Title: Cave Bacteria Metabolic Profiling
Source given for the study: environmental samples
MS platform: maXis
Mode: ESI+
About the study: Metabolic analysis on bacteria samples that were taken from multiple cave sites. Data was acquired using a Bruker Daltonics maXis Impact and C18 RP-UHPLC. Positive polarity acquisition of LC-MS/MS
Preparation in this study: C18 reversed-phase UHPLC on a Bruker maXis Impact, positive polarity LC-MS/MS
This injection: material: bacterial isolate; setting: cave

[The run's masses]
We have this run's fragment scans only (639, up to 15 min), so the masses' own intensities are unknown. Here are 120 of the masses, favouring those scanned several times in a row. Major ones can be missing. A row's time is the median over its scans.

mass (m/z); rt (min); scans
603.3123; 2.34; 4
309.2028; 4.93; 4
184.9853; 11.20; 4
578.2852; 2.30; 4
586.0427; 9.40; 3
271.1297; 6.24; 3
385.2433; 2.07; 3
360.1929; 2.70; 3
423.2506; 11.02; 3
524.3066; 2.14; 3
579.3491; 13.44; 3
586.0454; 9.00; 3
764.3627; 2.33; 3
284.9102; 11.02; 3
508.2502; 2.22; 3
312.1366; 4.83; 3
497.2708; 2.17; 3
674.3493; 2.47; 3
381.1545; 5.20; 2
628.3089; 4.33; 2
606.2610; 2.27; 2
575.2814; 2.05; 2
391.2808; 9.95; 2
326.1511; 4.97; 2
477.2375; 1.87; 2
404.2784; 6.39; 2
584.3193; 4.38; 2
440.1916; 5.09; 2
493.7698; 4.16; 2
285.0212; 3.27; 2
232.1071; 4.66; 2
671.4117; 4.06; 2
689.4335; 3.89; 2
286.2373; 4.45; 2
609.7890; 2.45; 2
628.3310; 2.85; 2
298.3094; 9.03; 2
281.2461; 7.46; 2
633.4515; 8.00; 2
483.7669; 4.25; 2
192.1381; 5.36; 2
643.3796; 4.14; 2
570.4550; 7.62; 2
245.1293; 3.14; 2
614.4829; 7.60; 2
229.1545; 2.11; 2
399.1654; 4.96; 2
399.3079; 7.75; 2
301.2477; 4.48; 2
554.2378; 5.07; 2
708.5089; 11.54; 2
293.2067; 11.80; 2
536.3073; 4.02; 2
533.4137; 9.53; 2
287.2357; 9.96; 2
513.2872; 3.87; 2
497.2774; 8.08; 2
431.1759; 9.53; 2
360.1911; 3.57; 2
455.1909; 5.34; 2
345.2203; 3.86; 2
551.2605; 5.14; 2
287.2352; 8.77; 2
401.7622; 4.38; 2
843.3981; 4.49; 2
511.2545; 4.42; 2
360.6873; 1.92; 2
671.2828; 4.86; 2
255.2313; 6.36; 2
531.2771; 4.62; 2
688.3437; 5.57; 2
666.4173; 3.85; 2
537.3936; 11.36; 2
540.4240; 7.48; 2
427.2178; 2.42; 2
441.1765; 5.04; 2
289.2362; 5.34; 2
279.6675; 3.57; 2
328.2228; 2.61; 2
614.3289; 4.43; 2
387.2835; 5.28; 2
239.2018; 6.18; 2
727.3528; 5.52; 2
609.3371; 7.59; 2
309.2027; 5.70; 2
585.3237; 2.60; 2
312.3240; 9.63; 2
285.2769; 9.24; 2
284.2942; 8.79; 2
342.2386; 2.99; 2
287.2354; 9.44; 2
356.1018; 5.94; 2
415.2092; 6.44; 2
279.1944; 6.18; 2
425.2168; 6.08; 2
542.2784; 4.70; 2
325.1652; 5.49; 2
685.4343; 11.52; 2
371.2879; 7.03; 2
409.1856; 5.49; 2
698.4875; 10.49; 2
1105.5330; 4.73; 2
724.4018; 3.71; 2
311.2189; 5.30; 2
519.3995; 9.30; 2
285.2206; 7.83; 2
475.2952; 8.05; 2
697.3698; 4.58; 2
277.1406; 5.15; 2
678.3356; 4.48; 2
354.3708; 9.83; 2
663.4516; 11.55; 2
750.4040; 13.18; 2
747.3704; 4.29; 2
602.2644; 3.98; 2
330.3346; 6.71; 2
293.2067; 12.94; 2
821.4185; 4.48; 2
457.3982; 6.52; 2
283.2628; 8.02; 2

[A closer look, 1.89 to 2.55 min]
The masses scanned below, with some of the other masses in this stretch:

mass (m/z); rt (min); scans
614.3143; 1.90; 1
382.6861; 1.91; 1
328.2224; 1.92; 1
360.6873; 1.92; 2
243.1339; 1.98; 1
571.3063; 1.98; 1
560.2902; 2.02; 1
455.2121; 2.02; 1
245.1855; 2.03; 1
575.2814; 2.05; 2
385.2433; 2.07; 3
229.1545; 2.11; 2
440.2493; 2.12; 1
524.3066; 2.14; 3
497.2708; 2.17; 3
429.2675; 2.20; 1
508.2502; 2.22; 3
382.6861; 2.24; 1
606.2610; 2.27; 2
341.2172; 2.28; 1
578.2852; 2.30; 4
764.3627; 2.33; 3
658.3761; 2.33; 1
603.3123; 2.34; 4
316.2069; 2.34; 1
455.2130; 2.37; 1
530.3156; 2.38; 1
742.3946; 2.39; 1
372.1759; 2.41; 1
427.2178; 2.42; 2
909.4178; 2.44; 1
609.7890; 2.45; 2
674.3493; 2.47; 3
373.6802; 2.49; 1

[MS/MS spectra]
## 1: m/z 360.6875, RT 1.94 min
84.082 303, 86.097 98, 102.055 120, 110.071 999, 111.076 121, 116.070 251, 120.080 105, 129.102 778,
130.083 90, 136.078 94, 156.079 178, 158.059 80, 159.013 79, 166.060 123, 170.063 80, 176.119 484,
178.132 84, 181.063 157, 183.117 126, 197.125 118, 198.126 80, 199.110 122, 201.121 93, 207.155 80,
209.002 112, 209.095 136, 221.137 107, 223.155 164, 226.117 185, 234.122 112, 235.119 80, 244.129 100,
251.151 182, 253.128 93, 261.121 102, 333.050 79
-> Small ions: 116.070 C5H10NO2+, 102.055 C4H8NO2+, 86.097 C5H12N+, 84.082 C5H10N+. Often a marker: 84.082 (lysine or pipecolate immonium); isomers are possible. No confident formula. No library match.

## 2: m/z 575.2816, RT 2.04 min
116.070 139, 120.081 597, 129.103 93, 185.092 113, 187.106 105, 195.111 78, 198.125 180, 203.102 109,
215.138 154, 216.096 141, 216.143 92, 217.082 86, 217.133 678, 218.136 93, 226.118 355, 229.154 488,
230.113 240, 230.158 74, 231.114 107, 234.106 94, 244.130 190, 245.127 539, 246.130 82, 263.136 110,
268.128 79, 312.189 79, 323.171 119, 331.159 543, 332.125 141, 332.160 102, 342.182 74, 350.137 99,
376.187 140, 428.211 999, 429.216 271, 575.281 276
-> [M+H]+ of C27H38N6O8; probably NC(=O)CCC(NC(=O)C1CCCN1C(=O)C1CCCN1C(=O)C(N)Cc1ccccc1)C(=O)NC(CO)C(=O)O or a near isomer. Class: Polypeptides.
Assigned peaks: 120.081 = C8H10N+; 129.103 = C6H13N2O+; 185.092 = C8H13N2O3+; 217.133 = C13H17N2O+; 226.118 = C10H16N3O3+; 229.154 = C11H21N2O3+; 230.113 = C9H16N3O4+; 234.106 = C8H16N3O5+; 244.130 = C10H18N3O4+; 332.125 = C16H18N3O5+; 575.281 = C27H39N6O8+ (precursor)

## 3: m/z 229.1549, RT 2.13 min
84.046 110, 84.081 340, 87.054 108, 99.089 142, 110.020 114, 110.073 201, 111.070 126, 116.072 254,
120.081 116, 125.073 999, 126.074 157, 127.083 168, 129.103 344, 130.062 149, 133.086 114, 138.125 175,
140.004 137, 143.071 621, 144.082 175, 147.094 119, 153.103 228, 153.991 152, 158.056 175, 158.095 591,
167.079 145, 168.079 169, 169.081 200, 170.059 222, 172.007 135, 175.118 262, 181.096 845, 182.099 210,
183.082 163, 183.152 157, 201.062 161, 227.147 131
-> Ion formula probably C11H21N2O3+. A better scan would help confirm this.
Assigned peaks: 84.046 = C4H6NO+; 84.081 = C5H10N+; 87.054 = C3H7N2O+; 116.072 = C5H10NO2+; 120.081 = C8H10N+; 125.073 = C6H9N2O+; 129.103 = C6H13N2O+; 143.071 = C7H11O3+ loss of C4H10N2; 144.082 = C10H10N+; 153.103 = C8H13N2O+ loss of C3H8O2; 158.095 = C11H12N+; 181.096 = C9H13N2O2+; 183.152 = C10H19N2O+ loss of CH2O2

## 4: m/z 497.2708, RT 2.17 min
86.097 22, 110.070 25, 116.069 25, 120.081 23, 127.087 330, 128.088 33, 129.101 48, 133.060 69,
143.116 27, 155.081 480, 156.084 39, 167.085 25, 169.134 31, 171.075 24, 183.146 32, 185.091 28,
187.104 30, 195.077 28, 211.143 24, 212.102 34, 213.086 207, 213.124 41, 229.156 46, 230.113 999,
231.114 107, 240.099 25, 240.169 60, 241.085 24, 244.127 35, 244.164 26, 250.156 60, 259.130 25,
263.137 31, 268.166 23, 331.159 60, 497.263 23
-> Tentatively CCC(C)C(NC(=O)C1CCCN1C(=O)CN)C(=O)N1CCCC1C(=O)NC(CC(N)=O)C(=O)O or a related isomer (C22H36N6O7, [M+H]+). Class: Polypeptides.
Assigned peaks: 127.087 = C6H11N2O+; 133.060 = C4H9N2O3+; 155.081 = C7H11N2O2+; 213.086 = C9H13N2O4+; 213.124 = C10H17N2O3+; 229.156 = C11H21N2O3+; 230.113 = C9H16N3O4+; 250.156 = C13H20N3O2+; 331.159 = C13H23N4O6+

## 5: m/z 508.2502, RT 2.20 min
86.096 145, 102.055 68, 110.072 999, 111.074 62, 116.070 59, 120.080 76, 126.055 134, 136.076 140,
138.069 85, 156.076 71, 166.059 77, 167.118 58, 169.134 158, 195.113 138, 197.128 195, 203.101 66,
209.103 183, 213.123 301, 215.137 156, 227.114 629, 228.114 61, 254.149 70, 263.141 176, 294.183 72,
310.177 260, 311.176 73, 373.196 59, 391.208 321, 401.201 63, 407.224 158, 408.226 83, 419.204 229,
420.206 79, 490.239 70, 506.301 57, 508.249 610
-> Ion C22H34N7O7+, likely [M+H]+ of C22H33N7O7; structure open. A better scan would help confirm this.
Assigned peaks: 86.096 = C5H12N+; 102.055 = C4H8NO2+; 110.072 = C5H8N3+; 116.070 = C5H10NO2+; 120.080 = C8H10N+; 126.055 = C6H8NO2+; 136.076 = C8H10NO+; 156.076 = C6H10N3O2+; 167.118 = C9H15N2O+; 169.134 = C9H17N2O+; 195.113 = C10H15N2O2+; 197.128 = C10H17N2O2+; 213.123 = C10H17N2O3+; 254.149 = C12H20N3O3+; 311.176 = C19H23N2O2+; 391.208 = C18H27N6O4+; 401.201 = C17H29N4O7+; 408.226 = C19H30N5O5+; 419.204 = C19H27N6O5+ loss of C3H7NO2; 490.239 = C22H32N7O6+ loss of H2O; 508.249 = C22H34N7O7+ (precursor)

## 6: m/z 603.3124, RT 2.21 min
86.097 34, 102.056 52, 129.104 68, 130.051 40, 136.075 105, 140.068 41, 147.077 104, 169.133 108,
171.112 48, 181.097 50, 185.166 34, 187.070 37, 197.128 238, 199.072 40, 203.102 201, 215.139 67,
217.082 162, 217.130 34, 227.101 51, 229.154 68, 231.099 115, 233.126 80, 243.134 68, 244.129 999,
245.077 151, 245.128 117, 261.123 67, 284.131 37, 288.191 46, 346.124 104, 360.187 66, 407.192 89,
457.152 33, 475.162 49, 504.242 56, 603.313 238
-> [M+H]+ of C29H42N6O8; probably CC(C)C(N)C(=O)N1CCCC1C(=O)NC(Cc1ccc(O)cc1)C(=O)N1CCCC1C(=O)NC(CCC(N)=O)C(=O)O or a near isomer.
Assigned peaks: 102.056 = C4H8NO2+; 129.104 = C6H13N2O+; 136.075 = C8H10NO+; 147.077 = C5H11N2O3+; 169.133 = C9H17N2O+; 171.112 = C8H15N2O2+; 181.097 = C9H13N2O2+; 197.128 = C10H17N2O2+; 215.139 = C10H19N2O3+; 229.154 = C11H21N2O3+; 244.129 = C10H18N3O4+; 245.128 = C14H17N2O2+; 261.123 = C14H17N2O3+; 288.191 = C13H26N3O4+; 346.124 = C13H20N3O8+; 360.187 = C14H26N5O6+; 475.162 = C20H23N6O8+; 504.242 = C24H34N5O7+ loss of C5H9NO; 603.313 = C29H43N6O8+ (precursor)

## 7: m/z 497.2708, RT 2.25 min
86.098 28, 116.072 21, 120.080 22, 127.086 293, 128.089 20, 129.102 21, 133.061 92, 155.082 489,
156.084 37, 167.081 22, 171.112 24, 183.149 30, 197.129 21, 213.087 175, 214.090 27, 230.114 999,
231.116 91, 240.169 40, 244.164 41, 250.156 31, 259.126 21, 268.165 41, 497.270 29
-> Tentatively CCC(C)C(NC(=O)C1CCCN1C(=O)CN)C(=O)N1CCCC1C(=O)NC(CC(N)=O)C(=O)O or a related isomer (C22H36N6O7, [M+H]+). Class: Polypeptides.
Assigned peaks: 127.086 = C6H11N2O+; 133.061 = C4H9N2O3+; 155.082 = C7H11N2O2+; 230.114 = C9H16N3O4+; 244.164 = C11H22N3O3+; 497.270 = C22H37N6O7+ (precursor)

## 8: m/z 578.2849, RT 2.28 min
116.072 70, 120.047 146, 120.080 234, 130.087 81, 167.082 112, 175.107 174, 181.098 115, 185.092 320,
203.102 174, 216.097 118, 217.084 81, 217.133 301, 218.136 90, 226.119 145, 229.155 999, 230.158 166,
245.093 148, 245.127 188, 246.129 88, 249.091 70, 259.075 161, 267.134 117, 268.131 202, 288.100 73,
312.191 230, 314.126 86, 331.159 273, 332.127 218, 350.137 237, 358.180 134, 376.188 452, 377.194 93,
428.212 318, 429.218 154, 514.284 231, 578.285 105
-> Ion C24H44N5O9S+, likely [M+H]+ of C24H43N5O9S; structure open.
Assigned peaks: 116.072 = C5H10NO2+; 120.047 = C4H10NOS+; 120.080 = C8H10N+; 130.087 = C6H12NO2+; 167.082 = C8H11N2O2+; 175.107 = C7H15N2O3+; 181.098 = C9H13N2O2+; 185.092 = C8H13N2O3+; 203.102 = C8H15N2O4+; 216.097 = C8H14N3O4+; 217.133 = C13H17N2O+; 226.119 = C10H16N3O3+; 229.155 = C11H21N2O3+; 267.134 = C13H19N2O4+; 578.285 = C24H44N5O9S+ (precursor)

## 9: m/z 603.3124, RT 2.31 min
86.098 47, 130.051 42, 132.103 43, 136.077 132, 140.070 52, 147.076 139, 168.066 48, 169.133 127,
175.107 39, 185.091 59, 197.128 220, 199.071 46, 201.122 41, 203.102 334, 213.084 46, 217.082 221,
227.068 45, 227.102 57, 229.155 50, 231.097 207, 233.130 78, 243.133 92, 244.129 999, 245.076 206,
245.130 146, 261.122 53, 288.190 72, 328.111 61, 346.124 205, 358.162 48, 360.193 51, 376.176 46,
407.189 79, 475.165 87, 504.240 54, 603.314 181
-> [M+H]+ of C29H42N6O8; probably CC(C)C(N)C(=O)N1CCCC1C(=O)NC(Cc1ccc(O)cc1)C(=O)N1CCCC1C(=O)NC(CCC(N)=O)C(=O)O or a near isomer.
Assigned peaks: 86.098 = C5H12N+; 130.051 = C5H8NO3+; 132.103 = C6H14NO2+; 136.077 = C8H10NO+; 140.070 = C7H10NO2+; 147.076 = C5H11N2O3+; 168.066 = C8H10NO3+; 169.133 = C9H17N2O+; 197.128 = C10H17N2O2+; 213.084 = C4H13N4O6+; 229.155 = C11H21N2O3+; 244.129 = C10H18N3O4+; 288.190 = C13H26N3O4+; 346.124 = C13H20N3O8+; 376.176 = C20H26NO6+; 603.314 = C29H43N6O8+ (precursor)

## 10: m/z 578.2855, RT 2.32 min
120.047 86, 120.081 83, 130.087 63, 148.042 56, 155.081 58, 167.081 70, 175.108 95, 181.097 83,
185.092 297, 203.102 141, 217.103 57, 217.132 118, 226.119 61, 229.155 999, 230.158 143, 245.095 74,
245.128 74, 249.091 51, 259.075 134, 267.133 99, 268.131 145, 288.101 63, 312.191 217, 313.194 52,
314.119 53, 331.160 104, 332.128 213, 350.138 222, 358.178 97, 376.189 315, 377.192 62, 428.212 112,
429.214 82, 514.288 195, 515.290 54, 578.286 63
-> Ion C24H44N5O9S+, likely [M+H]+ of C24H43N5O9S; structure open.
Assigned peaks: 120.047 = C4H10NOS+; 120.081 = C8H10N+; 130.087 = C6H12NO2+; 148.042 = C5H10NO2S+; 155.081 = C7H11N2O2+; 167.081 = C8H11N2O2+; 175.108 = C7H15N2O3+; 181.097 = C9H13N2O2+; 185.092 = C8H13N2O3+; 203.102 = C8H15N2O4+; 226.119 = C10H16N3O3+; 229.155 = C11H21N2O3+; 245.128 = C14H17N2O2+; 332.128 = C13H22N3O5S+; 578.286 = C24H44N5O9S+ (precursor)

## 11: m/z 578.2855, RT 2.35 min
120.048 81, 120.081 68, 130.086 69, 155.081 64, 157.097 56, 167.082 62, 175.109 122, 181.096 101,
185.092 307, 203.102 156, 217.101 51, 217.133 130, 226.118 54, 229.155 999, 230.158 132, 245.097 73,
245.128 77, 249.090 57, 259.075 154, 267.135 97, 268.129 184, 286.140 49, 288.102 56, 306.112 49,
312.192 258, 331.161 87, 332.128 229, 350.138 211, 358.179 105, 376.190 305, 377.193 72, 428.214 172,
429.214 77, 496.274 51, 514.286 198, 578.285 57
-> Ion C24H44N5O9S+, likely [M+H]+ of C24H43N5O9S; structure open.
Assigned peaks: 120.048 = C4H10NOS+; 120.081 = C8H10N+; 130.086 = C6H12NO2+; 155.081 = C7H11N2O2+; 157.097 = C7H13N2O2+; 167.082 = C8H11N2O2+; 175.109 = C7H15N2O3+; 181.096 = C9H13N2O2+; 185.092 = C8H13N2O3+; 203.102 = C8H15N2O4+; 217.133 = C13H17N2O+; 226.118 = C10H16N3O3+; 229.155 = C11H21N2O3+; 245.128 = C14H17N2O2+; 268.129 = C12H18N3O4+; 332.128 = C13H22N3O5S+; 578.285 = C24H44N5O9S+ (precursor)

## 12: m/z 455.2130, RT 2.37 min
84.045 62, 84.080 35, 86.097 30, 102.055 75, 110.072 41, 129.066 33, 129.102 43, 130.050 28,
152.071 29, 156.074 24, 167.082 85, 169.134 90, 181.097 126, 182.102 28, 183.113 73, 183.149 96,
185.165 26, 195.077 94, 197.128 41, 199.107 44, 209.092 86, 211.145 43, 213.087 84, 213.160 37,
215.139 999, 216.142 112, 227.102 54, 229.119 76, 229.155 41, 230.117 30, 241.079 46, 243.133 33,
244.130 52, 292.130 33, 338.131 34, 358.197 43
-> Ion C20H31N4O8+, likely [M+H]+ of C20H30N4O8; structure open.
Assigned peaks: 84.045 = C4H6NO+; 102.055 = C4H8NO2+; 110.072 = C5H8N3+; 129.102 = C6H13N2O+; 167.082 = C8H11N2O2+; 169.134 = C9H17N2O+; 181.097 = C9H13N2O2+; 183.113 = C9H15N2O2+; 183.149 = C10H19N2O+; 195.077 = C9H11N2O3+; 197.128 = C10H17N2O2+; 199.107 = C9H15N2O3+; 209.092 = C10H13N2O3+; 211.145 = C11H19N2O2+; 213.087 = C9H13N2O4+; 215.139 = C10H19N2O3+; 227.102 = C10H15N2O4+; 229.119 = C10H17N2O4+; 229.155 = C11H21N2O3+; 244.130 = C10H18N3O4+; 358.197 = C16H28N3O6+ loss of C4H3NO2
Candidates for C20H30N4O8 [M+H]+, with the chance of each: CC(C)C(NC(=O)C1CCCN1C(=O)C(CCC(=O)O)NC(=O)C1CCC(=O)N1)C(=O)O (in silico) 16%; none of these 84%

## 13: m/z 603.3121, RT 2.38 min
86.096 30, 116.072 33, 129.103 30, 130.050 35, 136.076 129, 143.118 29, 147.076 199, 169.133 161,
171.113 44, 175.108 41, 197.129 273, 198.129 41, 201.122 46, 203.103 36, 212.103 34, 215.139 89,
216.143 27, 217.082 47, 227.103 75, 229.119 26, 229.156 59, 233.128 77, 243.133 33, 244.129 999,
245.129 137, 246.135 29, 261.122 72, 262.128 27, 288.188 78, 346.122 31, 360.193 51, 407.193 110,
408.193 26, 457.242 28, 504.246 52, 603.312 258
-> [M+H]+ of C29H42N6O8; probably CC(C)C(N)C(=O)N1CCCC1C(=O)NC(Cc1ccc(O)cc1)C(=O)N1CCCC1C(=O)NC(CCC(N)=O)C(=O)O or a near isomer. Class: Polypeptides.
Assigned peaks: 136.076 = C8H10NO+; 147.076 = C5H11N2O3+; 169.133 = C9H17N2O+; 171.113 = C8H15N2O2+; 175.108 = C7H15N2O3+; 197.129 = C10H17N2O2+; 198.129 = C14H16N+; 201.122 = C9H17N2O3+; 215.139 = C10H19N2O3+; 229.156 = C11H21N2O3+; 233.128 = C13H17N2O2+; 244.129 = C10H18N3O4+; 245.129 = C14H17N2O2+; 504.246 = C24H34N5O7+ loss of C5H9NO; 603.312 = C29H43N6O8+ (precursor)

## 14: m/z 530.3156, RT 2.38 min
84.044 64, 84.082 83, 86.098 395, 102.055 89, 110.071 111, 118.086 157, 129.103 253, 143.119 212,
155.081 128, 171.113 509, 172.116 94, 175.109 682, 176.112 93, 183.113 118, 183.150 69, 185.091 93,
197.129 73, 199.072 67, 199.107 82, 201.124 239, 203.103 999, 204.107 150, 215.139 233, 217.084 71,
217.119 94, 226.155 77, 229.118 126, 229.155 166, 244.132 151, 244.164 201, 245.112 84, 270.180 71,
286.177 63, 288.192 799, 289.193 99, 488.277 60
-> Ion C24H44N5O8+, likely [M+H]+ of C24H43N5O8; structure open.
Assigned peaks: 84.044 = C4H6NO+; 84.082 = C5H10N+; 86.098 = C5H12N+; 102.055 = C4H8NO2+; 110.071 = C5H8N3+; 118.086 = C5H12NO2+; 129.103 = C6H13N2O+; 143.119 = C7H15N2O+; 155.081 = C7H11N2O2+; 171.113 = C8H15N2O2+; 175.109 = C7H15N2O3+; 183.113 = C9H15N2O2+; 183.150 = C10H19N2O+; 197.129 = C10H17N2O2+; 199.072 = C8H11N2O4+; 199.107 = C9H15N2O3+; 201.124 = C9H17N2O3+; 203.103 = C8H15N2O4+; 215.139 = C10H19N2O3+; 217.119 = C9H17N2O4+; 226.155 = C11H20N3O2+; 229.118 = C10H17N2O4+; 229.155 = C11H21N2O3+; 244.164 = C11H22N3O3+; 286.177 = C13H24N3O4+; 288.192 = C13H26N3O4+; 488.277 = C21H38N5O8+ loss of C3H6

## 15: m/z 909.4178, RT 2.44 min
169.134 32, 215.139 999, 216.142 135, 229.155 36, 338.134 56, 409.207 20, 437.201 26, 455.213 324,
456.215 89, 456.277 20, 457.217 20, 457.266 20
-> Comes out with scan 12, and the two masses fit one molecule, C20H30N4O8, as [M+H]+ there and [2M+H]+ here. The ion is then C40H61N8O16+.
Assigned peaks: 215.139 = C10H19N2O3+
Candidates for C20H30N4O8 [2M+H]+, with the chance of each: CC(C)C(NC(=O)C1CCCN1C(=O)C(CCC(=O)O)NC(=O)C1CCC(=O)N1)C(=O)O (in silico) 21%; none of these 79%

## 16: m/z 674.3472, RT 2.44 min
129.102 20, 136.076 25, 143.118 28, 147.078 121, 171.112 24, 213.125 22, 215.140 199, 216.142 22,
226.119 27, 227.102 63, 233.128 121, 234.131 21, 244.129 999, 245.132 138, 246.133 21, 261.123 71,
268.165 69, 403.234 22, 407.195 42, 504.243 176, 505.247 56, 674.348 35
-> Ion C32H48N7O9+, likely [M+H]+ of C32H47N7O9; structure open.
Assigned peaks: 147.078 = C5H11N2O3+; 215.140 = C10H19N2O3+; 233.128 = C13H17N2O2+; 261.123 = C14H17N2O3+; 268.165 = C13H22N3O3+; 674.348 = C32H48N7O9+ (precursor)
Candidates for C32H47N7O9 [M+H]+, with the chance of each: CC(N)C(=O)NC(C(=O)N1CCCC1C(=O)NC(Cc1ccc(O)cc1)C(=O)N1CCCC1C(=O)NC(CCC(N)=O)C(=O)O)C(C)C 51%; none of these 49%

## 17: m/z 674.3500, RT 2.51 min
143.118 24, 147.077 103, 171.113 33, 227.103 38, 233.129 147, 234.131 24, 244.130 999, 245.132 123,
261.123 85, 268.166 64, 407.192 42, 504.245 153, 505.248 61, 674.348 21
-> Tentatively CC(N)C(=O)NC(C(=O)N1CCCC1C(=O)NC(Cc1ccc(O)cc1)C(=O)N1CCCC1C(=O)NC(CCC(N)=O)C(=O)O)C(C)C or a related isomer (C32H47N7O9, [M+H]+).
Assigned peaks: 147.077 = C5H11N2O3+; 233.129 = C13H17N2O2+; 261.123 = C14H17N2O3+; 268.166 = C13H22N3O3+; 674.348 = C32H48N7O9+ (precursor)

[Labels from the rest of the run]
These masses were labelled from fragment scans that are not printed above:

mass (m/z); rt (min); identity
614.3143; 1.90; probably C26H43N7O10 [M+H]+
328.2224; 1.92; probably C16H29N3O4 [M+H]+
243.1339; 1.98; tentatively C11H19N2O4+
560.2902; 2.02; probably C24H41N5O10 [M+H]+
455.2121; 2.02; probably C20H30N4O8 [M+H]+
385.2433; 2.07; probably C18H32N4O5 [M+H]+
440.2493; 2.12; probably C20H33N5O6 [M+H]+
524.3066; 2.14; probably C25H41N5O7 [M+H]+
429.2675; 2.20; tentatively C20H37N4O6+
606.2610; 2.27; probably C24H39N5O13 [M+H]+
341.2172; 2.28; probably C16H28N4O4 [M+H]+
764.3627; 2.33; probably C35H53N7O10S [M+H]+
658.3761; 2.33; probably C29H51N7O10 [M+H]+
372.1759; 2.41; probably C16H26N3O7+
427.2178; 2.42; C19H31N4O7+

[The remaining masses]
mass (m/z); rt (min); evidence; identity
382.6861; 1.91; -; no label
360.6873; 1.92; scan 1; no label
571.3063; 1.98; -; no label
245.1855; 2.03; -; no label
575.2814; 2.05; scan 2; likely NC(=O)CCC(NC(=O)C1CCCN1C(=O)C1CCCN1C(=O)C(N)Cc1ccccc1)C(=O)NC(CO)C(=O)O or an isomer, C27H38N6O8 [M+H]+
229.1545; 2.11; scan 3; tentatively C11H21N2O3+
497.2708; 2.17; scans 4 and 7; tentatively CCC(C)C(NC(=O)C1CCCN1C(=O)CN)C(=O)N1CCCC1C(=O)NC(CC(N)=O)C(=O)O or an isomer, C22H36N6O7 [M+H]+
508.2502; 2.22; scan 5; probably C22H33N7O7 [M+H]+
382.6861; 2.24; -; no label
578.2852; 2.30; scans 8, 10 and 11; probably C24H43N5O9S [M+H]+
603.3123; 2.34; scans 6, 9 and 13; likely CC(C)C(N)C(=O)N1CCCC1C(=O)NC(Cc1ccc(O)cc1)C(=O)N1CCCC1C(=O)NC(CCC(N)=O)C(=O)O or an isomer, C29H42N6O8 [M+H]+
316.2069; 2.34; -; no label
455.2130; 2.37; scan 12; probably C20H30N4O8 [M+H]+
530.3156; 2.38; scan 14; probably C24H43N5O8 [M+H]+
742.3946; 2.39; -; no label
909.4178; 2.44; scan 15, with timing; probably [2M+H]+ of the molecule that gives 455.2130 (C20H30N4O8)
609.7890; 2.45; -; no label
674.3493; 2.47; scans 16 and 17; tentatively CC(N)C(=O)NC(C(=O)N1CCCC1C(=O)NC(Cc1ccc(O)cc1)C(=O)N1CCCC1C(=O)NC(CCC(N)=O)C(=O)O)C(C)C or an isomer, C32H47N7O9 [M+H]+
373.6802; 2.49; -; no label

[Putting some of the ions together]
- At 2.37 min, 2 masses probably come from one molecule, C20H30N4O8: 455.2130 [M+H]+ and 909.4178 [2M+H]+.